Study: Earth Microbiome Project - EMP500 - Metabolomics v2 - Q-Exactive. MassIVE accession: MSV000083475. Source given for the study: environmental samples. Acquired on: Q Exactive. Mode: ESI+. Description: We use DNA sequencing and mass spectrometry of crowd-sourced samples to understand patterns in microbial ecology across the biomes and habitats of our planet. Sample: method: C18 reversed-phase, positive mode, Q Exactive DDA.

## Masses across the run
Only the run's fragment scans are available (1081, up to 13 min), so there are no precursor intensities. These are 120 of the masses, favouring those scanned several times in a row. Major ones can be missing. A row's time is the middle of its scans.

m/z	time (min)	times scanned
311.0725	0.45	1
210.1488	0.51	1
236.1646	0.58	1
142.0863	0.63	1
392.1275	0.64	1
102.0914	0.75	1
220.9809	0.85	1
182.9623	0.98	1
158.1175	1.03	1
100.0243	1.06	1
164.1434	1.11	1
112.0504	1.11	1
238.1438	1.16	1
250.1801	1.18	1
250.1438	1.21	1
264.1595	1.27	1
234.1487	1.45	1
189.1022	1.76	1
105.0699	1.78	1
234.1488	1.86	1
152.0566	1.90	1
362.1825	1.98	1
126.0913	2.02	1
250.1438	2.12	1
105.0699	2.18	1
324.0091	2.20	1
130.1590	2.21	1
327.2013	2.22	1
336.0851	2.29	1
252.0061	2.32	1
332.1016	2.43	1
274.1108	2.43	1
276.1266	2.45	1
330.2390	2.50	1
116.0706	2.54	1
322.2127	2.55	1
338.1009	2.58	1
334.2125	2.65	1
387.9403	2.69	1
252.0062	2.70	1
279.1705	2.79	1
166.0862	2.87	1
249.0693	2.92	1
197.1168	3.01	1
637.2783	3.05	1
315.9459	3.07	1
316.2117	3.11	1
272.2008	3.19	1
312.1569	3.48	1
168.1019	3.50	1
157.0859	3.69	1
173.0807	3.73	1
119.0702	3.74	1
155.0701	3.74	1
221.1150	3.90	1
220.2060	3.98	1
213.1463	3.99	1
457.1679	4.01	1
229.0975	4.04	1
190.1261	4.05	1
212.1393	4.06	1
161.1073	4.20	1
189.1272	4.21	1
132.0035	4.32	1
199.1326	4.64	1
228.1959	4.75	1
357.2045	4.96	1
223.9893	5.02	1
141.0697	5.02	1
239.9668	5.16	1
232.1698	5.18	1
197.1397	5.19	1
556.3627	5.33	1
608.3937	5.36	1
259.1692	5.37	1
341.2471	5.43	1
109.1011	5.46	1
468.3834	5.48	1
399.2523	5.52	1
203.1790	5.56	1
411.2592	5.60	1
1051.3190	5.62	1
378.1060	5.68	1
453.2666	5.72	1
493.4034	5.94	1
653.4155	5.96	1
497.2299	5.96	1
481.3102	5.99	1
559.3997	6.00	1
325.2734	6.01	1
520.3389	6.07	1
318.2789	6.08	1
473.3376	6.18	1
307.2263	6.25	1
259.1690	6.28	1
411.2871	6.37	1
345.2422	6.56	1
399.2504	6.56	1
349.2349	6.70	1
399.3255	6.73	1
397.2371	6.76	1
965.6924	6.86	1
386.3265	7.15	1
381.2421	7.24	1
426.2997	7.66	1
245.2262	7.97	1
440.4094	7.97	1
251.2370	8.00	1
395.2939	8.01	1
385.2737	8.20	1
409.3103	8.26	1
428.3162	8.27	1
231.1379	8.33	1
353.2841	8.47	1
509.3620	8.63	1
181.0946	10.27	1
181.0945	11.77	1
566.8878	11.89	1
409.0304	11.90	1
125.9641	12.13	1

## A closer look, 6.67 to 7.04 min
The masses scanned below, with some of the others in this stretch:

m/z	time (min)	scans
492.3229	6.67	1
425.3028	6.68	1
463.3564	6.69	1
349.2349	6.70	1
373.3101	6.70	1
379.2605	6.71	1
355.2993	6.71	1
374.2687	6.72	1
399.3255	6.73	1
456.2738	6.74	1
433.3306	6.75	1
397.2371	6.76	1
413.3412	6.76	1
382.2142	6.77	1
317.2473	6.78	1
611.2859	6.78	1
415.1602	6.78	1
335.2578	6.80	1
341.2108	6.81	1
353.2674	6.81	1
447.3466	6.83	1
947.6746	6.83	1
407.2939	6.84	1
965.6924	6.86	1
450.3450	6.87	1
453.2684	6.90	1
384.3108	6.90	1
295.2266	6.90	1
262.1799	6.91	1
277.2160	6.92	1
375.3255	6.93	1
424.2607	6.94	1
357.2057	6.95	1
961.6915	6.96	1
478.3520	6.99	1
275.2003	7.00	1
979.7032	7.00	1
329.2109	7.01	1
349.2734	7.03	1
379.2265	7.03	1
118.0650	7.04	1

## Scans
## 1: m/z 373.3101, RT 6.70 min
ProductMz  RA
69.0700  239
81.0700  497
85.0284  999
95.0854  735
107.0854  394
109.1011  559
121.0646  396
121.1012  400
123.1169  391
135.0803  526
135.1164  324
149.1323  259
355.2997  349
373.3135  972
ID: Mass differences fit H2O to 355.2997. Fragments with one fitting formula: 149.1323 C11H17+, 135.1164 C10H15+, 135.0803 C9H11O+, 123.1169 C9H15+, 121.1012 C9H13+, 121.0646 C8H9O+, 109.1011 C8H13+, 107.0854 C8H11+, 95.0854 C7H11+, 85.0284 C4H5O2+, 81.0700 C6H9+, 69.0700 C5H9+. No formula scored well. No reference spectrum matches.

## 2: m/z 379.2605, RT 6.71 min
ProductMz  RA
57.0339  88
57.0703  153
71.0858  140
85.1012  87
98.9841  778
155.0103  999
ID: Likely formula C19H39O5P ([M+H]+, ion C19H40O5P+).
Peaks: 57.0339 C3H5O+ | 57.0703 C4H9+ | 71.0858 C5H11+ | 85.1012 C6H13+ | 98.9841 H4O4P+ | 155.0103 C3H8O5P+

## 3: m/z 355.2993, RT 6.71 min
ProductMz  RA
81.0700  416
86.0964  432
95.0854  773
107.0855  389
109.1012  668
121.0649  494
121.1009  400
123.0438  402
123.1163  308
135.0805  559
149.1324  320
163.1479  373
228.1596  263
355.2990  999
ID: Fragments with one fitting formula: 163.1479 C12H19+, 149.1324 C11H17+, 135.0805 C9H11O+, 123.1163 C9H15+, 123.0438 C7H7O2+, 121.1009 C9H13+, 121.0649 C8H9O+, 109.1012 C8H13+, 107.0855 C8H11+, 95.0854 C7H11+, 86.0964 C5H12N+, 81.0700 C6H9+. No formula scored well. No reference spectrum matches.

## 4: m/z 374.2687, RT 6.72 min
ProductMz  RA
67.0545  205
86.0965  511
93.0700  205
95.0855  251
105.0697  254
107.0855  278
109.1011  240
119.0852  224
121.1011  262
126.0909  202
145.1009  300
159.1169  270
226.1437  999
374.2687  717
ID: Likely formula C23H35NO3 ([M+H]+, ion C23H36NO3+).
Peaks: 67.0545 C5H7+ | 86.0965 C5H12N+ | 93.0700 C7H9+ | 95.0855 C7H11+ | 105.0697 C8H9+ | 107.0855 C8H11+ | 109.1011 C8H13+ | 119.0852 C9H11+ | 121.1011 C9H13+ | 126.0909 C7H12NO+ | 145.1009 C11H13+ | 159.1169 C12H15+ | 226.1437 C12H20NO3+ | 374.2687 precursor

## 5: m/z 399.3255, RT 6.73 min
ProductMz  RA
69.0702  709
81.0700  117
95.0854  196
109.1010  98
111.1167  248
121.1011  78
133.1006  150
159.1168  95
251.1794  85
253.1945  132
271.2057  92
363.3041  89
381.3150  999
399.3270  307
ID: The ion is C27H43O2+.
Chance of each structure for C27H46O4 [M+H-2H2O]+: 6% CC(CCCC(C)(C)O)C1CCC2C3CC(=O)C4(O)CC(O)CCC4(C)C3CCC12C | 5% CC(CCCC(C)(C)O)C1CCC2C3CC(=O)C4C(O)C(O)CCC4(C)C3CCC12C | 89% not listed
Peaks: 69.0702 C5H9+ | 81.0700 C6H9+ | 95.0854 C7H11+ | 109.1010 C8H13+ | 111.1167 C8H15+ | 121.1011 C9H13+ | 133.1006 C10H13+ | 159.1168 C12H15+ | 253.1945 C19H25+ | 271.2057 C19H27O+ | 363.3041 C27H39+ loss of 2 H2O | 381.3150 C27H41O+ loss of H2O | 399.3270 precursor

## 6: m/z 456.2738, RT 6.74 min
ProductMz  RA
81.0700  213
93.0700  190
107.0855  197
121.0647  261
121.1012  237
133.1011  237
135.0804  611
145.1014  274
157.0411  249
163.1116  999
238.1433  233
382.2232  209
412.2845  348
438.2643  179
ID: The ion is C27H38NO5+.
Peaks: 81.0700 C6H9+ | 93.0700 C7H9+ | 107.0855 C8H11+ | 121.0647 C8H9O+ | 121.1012 C9H13+ | 133.1011 C10H13+ | 135.0804 C9H11O+ | 145.1014 C11H13+ | 163.1116 C11H15O+ | 238.1433 C13H20NO3+ | 412.2845 C26H38NO3+ loss of CO2 | 438.2643 C27H36NO4+ loss of H2O

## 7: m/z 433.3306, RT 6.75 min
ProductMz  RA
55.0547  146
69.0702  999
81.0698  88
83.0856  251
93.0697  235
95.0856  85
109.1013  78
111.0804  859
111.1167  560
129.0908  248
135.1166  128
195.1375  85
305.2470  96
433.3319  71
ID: The ion is C27H45O4+.
Peaks: 55.0547 C4H7+ | 69.0702 C5H9+ | 81.0698 C6H9+ | 83.0856 C6H11+ | 93.0697 C7H9+ | 95.0856 C7H11+ | 109.1013 C8H13+ | 111.0804 C7H11O+ | 111.1167 C8H15+ | 129.0908 C7H13O2+ | 135.1166 C10H15+ | 195.1375 C12H19O2+ | 305.2470 C20H33O2+ | 433.3319 precursor

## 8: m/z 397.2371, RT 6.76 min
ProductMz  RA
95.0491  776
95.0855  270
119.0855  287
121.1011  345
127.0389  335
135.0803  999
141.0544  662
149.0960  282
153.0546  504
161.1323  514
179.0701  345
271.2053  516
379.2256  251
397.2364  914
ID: The ion is C25H33O4+.
Chance of each structure for C25H32O4 [M+H]+: 7% CC(=CC=CC(C)C=C1OC(=O)C(C)=C1O)CCCC(C)=CCCc1ccoc1 (in silico) | 4% Ircinianin, CC(=CC1C=C(C)C2CCC(C)C2C12OC(=O)C(C)=C2O)CCCc1ccoc1 | 89% not listed
Peaks: 95.0491 C6H7O+ | 95.0855 C7H11+ | 119.0855 C9H11+ | 121.1011 C9H13+ | 127.0389 C6H7O3+ | 135.0803 C9H11O+ | 141.0544 C7H9O3+ | 149.0960 C10H13O+ | 153.0546 C8H9O3+ | 161.1323 C12H17+ | 179.0701 C10H11O3+ | 271.2053 C19H27O+ | 379.2256 C25H31O3+ loss of H2O | 397.2364 precursor

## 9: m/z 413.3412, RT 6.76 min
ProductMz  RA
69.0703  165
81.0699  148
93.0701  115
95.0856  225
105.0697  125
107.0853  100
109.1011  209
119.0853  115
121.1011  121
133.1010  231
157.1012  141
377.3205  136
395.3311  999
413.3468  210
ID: The ion is C28H45O2+.
Chance of each structure for C28H44O2 [M+H]+: 6% 1alpha-hydroxyvitamin D2, C=C1C(=CC=C2CCCC3(C)C2CCC3C(C)C=CC(C)C(C)C)CC(O)CC1O | 5% 3beta-hydroxyergosta-8,24(28)-dien-7-one, C=C(CCC(C)C1CCC2C3=C(CCC21C)C1(C)CCC(O)CC1CC3=O)C(C)C | 89% not listed
Peaks: 69.0703 C5H9+ | 81.0699 C6H9+ | 93.0701 C7H9+ | 95.0856 C7H11+ | 105.0697 C8H9+ | 107.0853 C8H11+ | 109.1011 C8H13+ | 119.0853 C9H11+ | 121.1011 C9H13+ | 133.1010 C10H13+ | 157.1012 C12H13+ | 377.3205 C28H41+ loss of 2 H2O | 395.3311 C28H43O+ loss of H2O

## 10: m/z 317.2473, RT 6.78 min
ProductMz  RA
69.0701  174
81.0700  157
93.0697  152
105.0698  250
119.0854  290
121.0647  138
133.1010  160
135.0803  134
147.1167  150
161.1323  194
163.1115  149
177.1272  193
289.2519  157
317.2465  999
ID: The ion is C21H33O2+.
Peaks: 69.0701 C5H9+ | 81.0700 C6H9+ | 93.0697 C7H9+ | 105.0698 C8H9+ | 119.0854 C9H11+ | 121.0647 C8H9O+ | 133.1010 C10H13+ | 135.0803 C9H11O+ | 147.1167 C11H15+ | 161.1323 C12H17+ | 163.1115 C11H15O+ | 177.1272 C12H17O+ | 289.2519 C20H33O+ loss of CO | 317.2465 precursor

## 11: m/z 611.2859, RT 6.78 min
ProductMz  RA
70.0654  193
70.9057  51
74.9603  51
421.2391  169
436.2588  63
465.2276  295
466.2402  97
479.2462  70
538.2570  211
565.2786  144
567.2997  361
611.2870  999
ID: Likely formula C35H38N4O6 ([M+H]+, ion C35H39N4O6+).
Chance of each structure for C35H38N4O6 [M+H]+: 6% CCC1=C(C)C2=NC1=CC1=NC(=C(CC(=O)OC)C3=NC(=CC4=NC(=C2)C(CC)=C4C)C(C)C3CCC(=O)O)C(C(=O)O)=C1C (in silico) | 6% CCC1c2cc3[nH]c4c(c3C)C(=O)C(C(=O)O)c4c3nc(cc4[nH]c(cc(n2)C1C)c(C(C)=O)c4C)C(C)C3CCC(=O)OC | 88% not listed
Peaks: 70.0654 C4H8N+ | 421.2391 C28H29N4+ | 436.2588 C26H34N3O3+ | 466.2402 C34H30N2+• | 479.2462 C32H33NO3+• | 565.2786 C34H37N4O4+ loss of CH2O2 | 611.2870 precursor

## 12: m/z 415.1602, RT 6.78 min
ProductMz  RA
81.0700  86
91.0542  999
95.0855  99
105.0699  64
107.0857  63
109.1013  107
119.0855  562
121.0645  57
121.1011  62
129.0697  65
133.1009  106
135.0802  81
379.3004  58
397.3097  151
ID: Mass differences fit C12H20O10 to 91.0542. Formula candidates: C19H27O10+ 0.77; C23H28ClN2OS+ 0.09. The first would be C19H26O10 as [M+H]+. If C19H27O10+: peaks explained: 135.0802 C9H11O+, 133.1009 C10H13+, 129.0697 C10H9+, 121.1011 C9H13+, 121.0645 C8H9O+, 119.0855 C9H11+, 109.1013 C8H13+, 107.0857 C8H11+, 105.0699 C8H9+, 95.0855 C7H11+, 91.0542 C7H7+, 81.0700 C6H9+. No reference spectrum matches.

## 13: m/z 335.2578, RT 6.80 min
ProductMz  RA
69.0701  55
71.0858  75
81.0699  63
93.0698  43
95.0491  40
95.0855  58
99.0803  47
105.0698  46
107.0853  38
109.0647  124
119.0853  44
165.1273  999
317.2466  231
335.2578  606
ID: The ion is C21H35O3+.
Peaks: 69.0701 C5H9+ | 71.0858 C5H11+ | 81.0699 C6H9+ | 93.0698 C7H9+ | 95.0855 C7H11+ | 99.0803 C6H11O+ | 105.0698 C8H9+ | 109.0647 C7H9O+ | 119.0853 C9H11+ | 165.1273 C11H17O+ | 317.2466 C21H33O2+ loss of H2O | 335.2578 precursor

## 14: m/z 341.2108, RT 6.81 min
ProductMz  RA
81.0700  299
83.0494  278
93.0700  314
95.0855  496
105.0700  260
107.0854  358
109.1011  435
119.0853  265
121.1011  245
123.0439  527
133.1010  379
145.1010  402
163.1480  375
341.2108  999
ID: The ion is C22H29O3+.
Peaks: 81.0700 C6H9+ | 83.0494 C5H7O+ | 93.0700 C7H9+ | 95.0855 C7H11+ | 105.0700 C8H9+ | 107.0854 C8H11+ | 109.1011 C8H13+ | 119.0853 C9H11+ | 121.1011 C9H13+ | 123.0439 C7H7O2+ | 133.1010 C10H13+ | 145.1010 C11H13+ | 163.1480 C12H19+ | 341.2108 precursor

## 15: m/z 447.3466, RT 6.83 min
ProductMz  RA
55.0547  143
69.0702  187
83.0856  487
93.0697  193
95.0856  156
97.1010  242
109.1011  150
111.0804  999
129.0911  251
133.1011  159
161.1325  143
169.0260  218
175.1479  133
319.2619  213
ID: The ion is C28H47O4+.
Peaks: 55.0547 C4H7+ | 69.0702 C5H9+ | 83.0856 C6H11+ | 93.0697 C7H9+ | 95.0856 C7H11+ | 97.1010 C7H13+ | 109.1011 C8H13+ | 111.0804 C7H11O+ | 129.0911 C7H13O2+ | 133.1011 C10H13+ | 161.1325 C12H17+ | 175.1479 C13H19+ | 319.2619 C21H35O2+

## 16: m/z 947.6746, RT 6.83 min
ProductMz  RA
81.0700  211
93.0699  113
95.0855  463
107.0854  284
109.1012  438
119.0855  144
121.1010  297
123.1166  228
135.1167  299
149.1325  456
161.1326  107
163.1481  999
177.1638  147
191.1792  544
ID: Fragments with one fitting formula: 163.1481 C12H19+, 161.1326 C12H17+, 149.1325 C11H17+, 135.1167 C10H15+, 123.1166 C9H15+, 121.1010 C9H13+, 119.0855 C9H11+, 109.1012 C8H13+, 107.0854 C8H11+, 95.0855 C7H11+, 93.0699 C7H9+, 81.0700 C6H9+. No formula scored well. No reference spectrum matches.

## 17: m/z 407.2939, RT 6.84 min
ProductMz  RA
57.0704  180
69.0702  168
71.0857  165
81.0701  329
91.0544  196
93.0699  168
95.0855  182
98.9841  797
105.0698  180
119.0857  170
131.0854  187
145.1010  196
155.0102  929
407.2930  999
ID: Best ion formula, uncertain: C28H39O2+. This ion alone may not settle the call.
Peaks: 57.0704 C4H9+ | 69.0702 C5H9+ | 71.0857 C5H11+ | 81.0701 C6H9+ | 91.0544 C7H7+ | 93.0699 C7H9+ | 95.0855 C7H11+ | 105.0698 C8H9+ | 119.0857 C9H11+ | 131.0854 C10H11+ | 145.1010 C11H13+ | 407.2930 precursor

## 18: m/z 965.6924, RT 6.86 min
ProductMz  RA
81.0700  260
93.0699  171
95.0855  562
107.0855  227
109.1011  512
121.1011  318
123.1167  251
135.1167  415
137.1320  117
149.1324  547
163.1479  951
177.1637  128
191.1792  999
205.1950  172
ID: Fragments with one fitting formula: 163.1479 C12H19+, 149.1324 C11H17+, 137.1320 C10H17+, 135.1167 C10H15+, 123.1167 C9H15+, 121.1011 C9H13+, 109.1011 C8H13+, 107.0855 C8H11+, 95.0855 C7H11+, 93.0699 C7H9+, 81.0700 C6H9+. No formula scored well. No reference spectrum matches.

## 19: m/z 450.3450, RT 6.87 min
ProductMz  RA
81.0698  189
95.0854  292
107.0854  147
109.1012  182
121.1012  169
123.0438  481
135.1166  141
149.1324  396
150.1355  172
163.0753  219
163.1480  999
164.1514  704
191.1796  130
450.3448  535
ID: Best ion formula, uncertain: C31H45O2+. What was isolated is the M+1 isotope of that ion.

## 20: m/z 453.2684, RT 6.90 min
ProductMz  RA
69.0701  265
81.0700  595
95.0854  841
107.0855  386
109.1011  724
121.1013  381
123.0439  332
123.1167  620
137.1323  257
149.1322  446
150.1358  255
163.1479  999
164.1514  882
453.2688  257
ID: Best ion formula, uncertain: C25H41O5S+.
Chance of each structure for C25H40O5S [M+H]+: 10% halisulfate-7, CC1CCC2C(=CCCC2(C)C)C1(C)CCC(CCCc1ccoc1)COS(=O)(=O)O | 5% CC(=CCCC(CCCc1ccoc1)COS(=O)(=O)O)CCC1(C)C(C)=CCCC1C | 4% CC1=CCC2C(C)(C)CCCC2(C)C1CC(OS(=O)(=O)O)C(C)CCCc1ccoc1 | 3% C=C1CCCC2C1(C)CCC(C)C2(C)CCC(CCCc1ccoc1)COS(=O)(=O)O | 78% not listed
Peaks: 69.0701 C5H9+ | 81.0700 C6H9+ | 95.0854 C7H11+ | 107.0855 C8H11+ | 109.1011 C8H13+ | 121.1013 C9H13+ | 123.0439 C7H7O2+ | 123.1167 C9H15+ | 137.1323 C10H17+ | 149.1322 C11H17+ | 163.1479 C12H19+ | 453.2688 precursor

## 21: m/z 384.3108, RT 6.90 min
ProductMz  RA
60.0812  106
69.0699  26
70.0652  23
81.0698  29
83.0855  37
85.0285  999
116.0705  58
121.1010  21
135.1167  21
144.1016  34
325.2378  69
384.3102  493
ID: Lipid: CAR 15:1 (C22H41NO4, [M+H]+).
Peaks: 60.0812 C3H10N+ | 85.0285 C4H5O2+ | 116.0705 C5H10NO2+ | 325.2378 C19H33O4+ loss of C3H9N | 384.3102 precursor

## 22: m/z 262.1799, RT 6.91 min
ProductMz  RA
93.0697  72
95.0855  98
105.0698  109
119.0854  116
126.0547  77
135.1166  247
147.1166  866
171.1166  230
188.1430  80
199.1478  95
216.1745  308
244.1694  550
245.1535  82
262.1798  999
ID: The ion is C16H24NO2+.
Peaks: 93.0697 C7H9+ | 95.0855 C7H11+ | 105.0698 C8H9+ | 119.0854 C9H11+ | 126.0547 C6H8NO2+ | 135.1166 C10H15+ | 147.1166 C11H15+ | 171.1166 C13H15+ loss of C3H9NO2 | 188.1430 C13H18N+ loss of C3H6O2 | 199.1478 C15H19+ loss of CH5NO2 | 216.1745 C15H22N+ loss of CH2O2 | 244.1694 C16H22NO+ loss of H2O | 245.1535 C16H21O2+ loss of NH3 | 262.1798 precursor

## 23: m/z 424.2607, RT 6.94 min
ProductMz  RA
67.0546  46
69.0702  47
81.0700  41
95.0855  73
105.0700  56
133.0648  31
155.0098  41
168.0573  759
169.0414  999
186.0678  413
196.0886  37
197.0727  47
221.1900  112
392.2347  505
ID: Tentatively Malyngamide K, CCCCCCCC(CC=CCCC(=O)NCC(=CCl)C1=CCCCC1=O)OC or a related isomer (C24H38ClNO3, [M+H]+).
Peaks: 67.0546 C5H7+ | 69.0702 C5H9+ | 81.0700 C6H9+ | 95.0855 C7H11+ | 105.0700 C8H9+ | 168.0573 C9H11ClN+ | 169.0414 C9H10ClO+ | 186.0678 C9H13ClNO+ | 197.0727 C11H14ClO+ | 221.1900 C15H25O+ | 392.2347 C23H35ClNO2+ loss of CH4O

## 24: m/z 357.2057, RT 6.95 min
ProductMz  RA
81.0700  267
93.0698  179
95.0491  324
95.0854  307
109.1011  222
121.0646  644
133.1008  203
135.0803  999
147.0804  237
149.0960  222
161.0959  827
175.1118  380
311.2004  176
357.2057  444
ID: The ion is C22H29O4+.
Peaks: 81.0700 C6H9+ | 93.0698 C7H9+ | 95.0491 C6H7O+ | 95.0854 C7H11+ | 109.1011 C8H13+ | 121.0646 C8H9O+ | 133.1008 C10H13+ | 135.0803 C9H11O+ | 147.0804 C10H11O+ | 149.0960 C10H13O+ | 161.0959 C11H13O+ | 175.1118 C12H15O+ | 311.2004 C21H27O2+ loss of CH2O2 | 357.2057 precursor

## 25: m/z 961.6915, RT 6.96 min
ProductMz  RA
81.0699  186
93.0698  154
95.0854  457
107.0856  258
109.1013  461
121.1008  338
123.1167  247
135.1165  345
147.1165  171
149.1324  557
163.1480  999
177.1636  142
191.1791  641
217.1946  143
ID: Fragments with one fitting formula: 163.1480 C12H19+, 149.1324 C11H17+, 147.1165 C11H15+, 135.1165 C10H15+, 123.1167 C9H15+, 121.1008 C9H13+, 109.1013 C8H13+, 107.0856 C8H11+, 95.0854 C7H11+, 93.0698 C7H9+, 81.0699 C6H9+. No formula scored well. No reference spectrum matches.

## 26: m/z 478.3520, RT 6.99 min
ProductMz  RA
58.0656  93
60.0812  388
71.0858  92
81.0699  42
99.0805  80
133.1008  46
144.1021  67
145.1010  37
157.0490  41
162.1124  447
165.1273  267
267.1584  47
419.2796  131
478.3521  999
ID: Best ion formula, uncertain: C28H48NO5+.
Peaks: 58.0656 C3H8N+ | 60.0812 C3H10N+ | 71.0858 C5H11+ | 81.0699 C6H9+ | 99.0805 C6H11O+ | 133.1008 C10H13+ | 144.1021 C7H14NO2+ | 145.1010 C11H13+ | 157.0490 C7H9O4+ | 162.1124 C7H16NO3+ | 165.1273 C11H17O+ | 267.1584 C15H23O4+ | 419.2796 C25H39O5+ loss of C3H9N | 478.3521 precursor

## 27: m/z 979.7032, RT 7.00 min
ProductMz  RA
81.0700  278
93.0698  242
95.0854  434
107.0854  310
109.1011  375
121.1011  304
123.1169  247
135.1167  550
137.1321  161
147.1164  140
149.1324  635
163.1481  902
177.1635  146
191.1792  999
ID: Fragments with one fitting formula: 163.1481 C12H19+, 149.1324 C11H17+, 147.1164 C11H15+, 137.1321 C10H17+, 135.1167 C10H15+, 123.1169 C9H15+, 121.1011 C9H13+, 109.1011 C8H13+, 107.0854 C8H11+, 95.0854 C7H11+, 93.0698 C7H9+, 81.0700 C6H9+. No formula scored well. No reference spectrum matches.

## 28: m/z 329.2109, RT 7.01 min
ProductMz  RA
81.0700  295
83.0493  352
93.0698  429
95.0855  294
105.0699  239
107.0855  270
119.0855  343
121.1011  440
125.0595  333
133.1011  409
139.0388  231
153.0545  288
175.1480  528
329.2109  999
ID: The ion is C21H29O3+.
Peaks: 81.0700 C6H9+ | 83.0493 C5H7O+ | 93.0698 C7H9+ | 95.0855 C7H11+ | 105.0699 C8H9+ | 107.0855 C8H11+ | 119.0855 C9H11+ | 121.1011 C9H13+ | 125.0595 C7H9O2+ | 133.1011 C10H13+ | 139.0388 C7H7O3+ | 153.0545 C8H9O3+ | 175.1480 C13H19+ | 329.2109 precursor

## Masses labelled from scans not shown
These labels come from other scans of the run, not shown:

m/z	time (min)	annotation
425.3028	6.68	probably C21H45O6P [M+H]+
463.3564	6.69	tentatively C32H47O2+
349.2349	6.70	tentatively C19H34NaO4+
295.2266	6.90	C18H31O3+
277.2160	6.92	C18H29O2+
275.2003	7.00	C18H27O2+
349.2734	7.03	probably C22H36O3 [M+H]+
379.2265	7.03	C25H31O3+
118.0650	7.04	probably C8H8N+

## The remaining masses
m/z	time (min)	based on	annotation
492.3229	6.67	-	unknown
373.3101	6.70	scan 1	unknown
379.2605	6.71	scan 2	probably C19H39O5P [M+H]+
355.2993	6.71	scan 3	unknown
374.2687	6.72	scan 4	probably C23H35NO3 [M+H]+
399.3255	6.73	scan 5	C27H43O2+
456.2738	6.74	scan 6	C27H38NO5+
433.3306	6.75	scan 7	C27H45O4+
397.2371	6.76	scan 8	C25H33O4+
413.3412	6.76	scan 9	C28H45O2+
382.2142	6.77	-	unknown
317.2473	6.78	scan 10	C21H33O2+
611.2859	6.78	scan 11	probably C35H38N4O6 [M+H]+
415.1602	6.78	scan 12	unknown
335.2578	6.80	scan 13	C21H35O3+
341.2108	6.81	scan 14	C22H29O3+
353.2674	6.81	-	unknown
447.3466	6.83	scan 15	C28H47O4+
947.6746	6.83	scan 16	unknown
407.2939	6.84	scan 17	tentatively C28H39O2+
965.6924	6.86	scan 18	unknown
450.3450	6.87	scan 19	perhaps an isotope peak of C31H45O2+
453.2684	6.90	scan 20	tentatively C25H41O5S+
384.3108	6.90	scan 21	CAR 15:1, C22H41NO4 [M+H]+
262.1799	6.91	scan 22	C16H24NO2+
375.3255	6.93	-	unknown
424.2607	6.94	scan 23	tentatively Malyngamide K or an isomer, C24H38ClNO3 [M+H]+
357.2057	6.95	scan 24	C22H29O4+
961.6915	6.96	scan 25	unknown
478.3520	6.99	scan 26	tentatively C28H48NO5+
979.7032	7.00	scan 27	unknown
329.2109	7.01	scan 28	C21H29O3+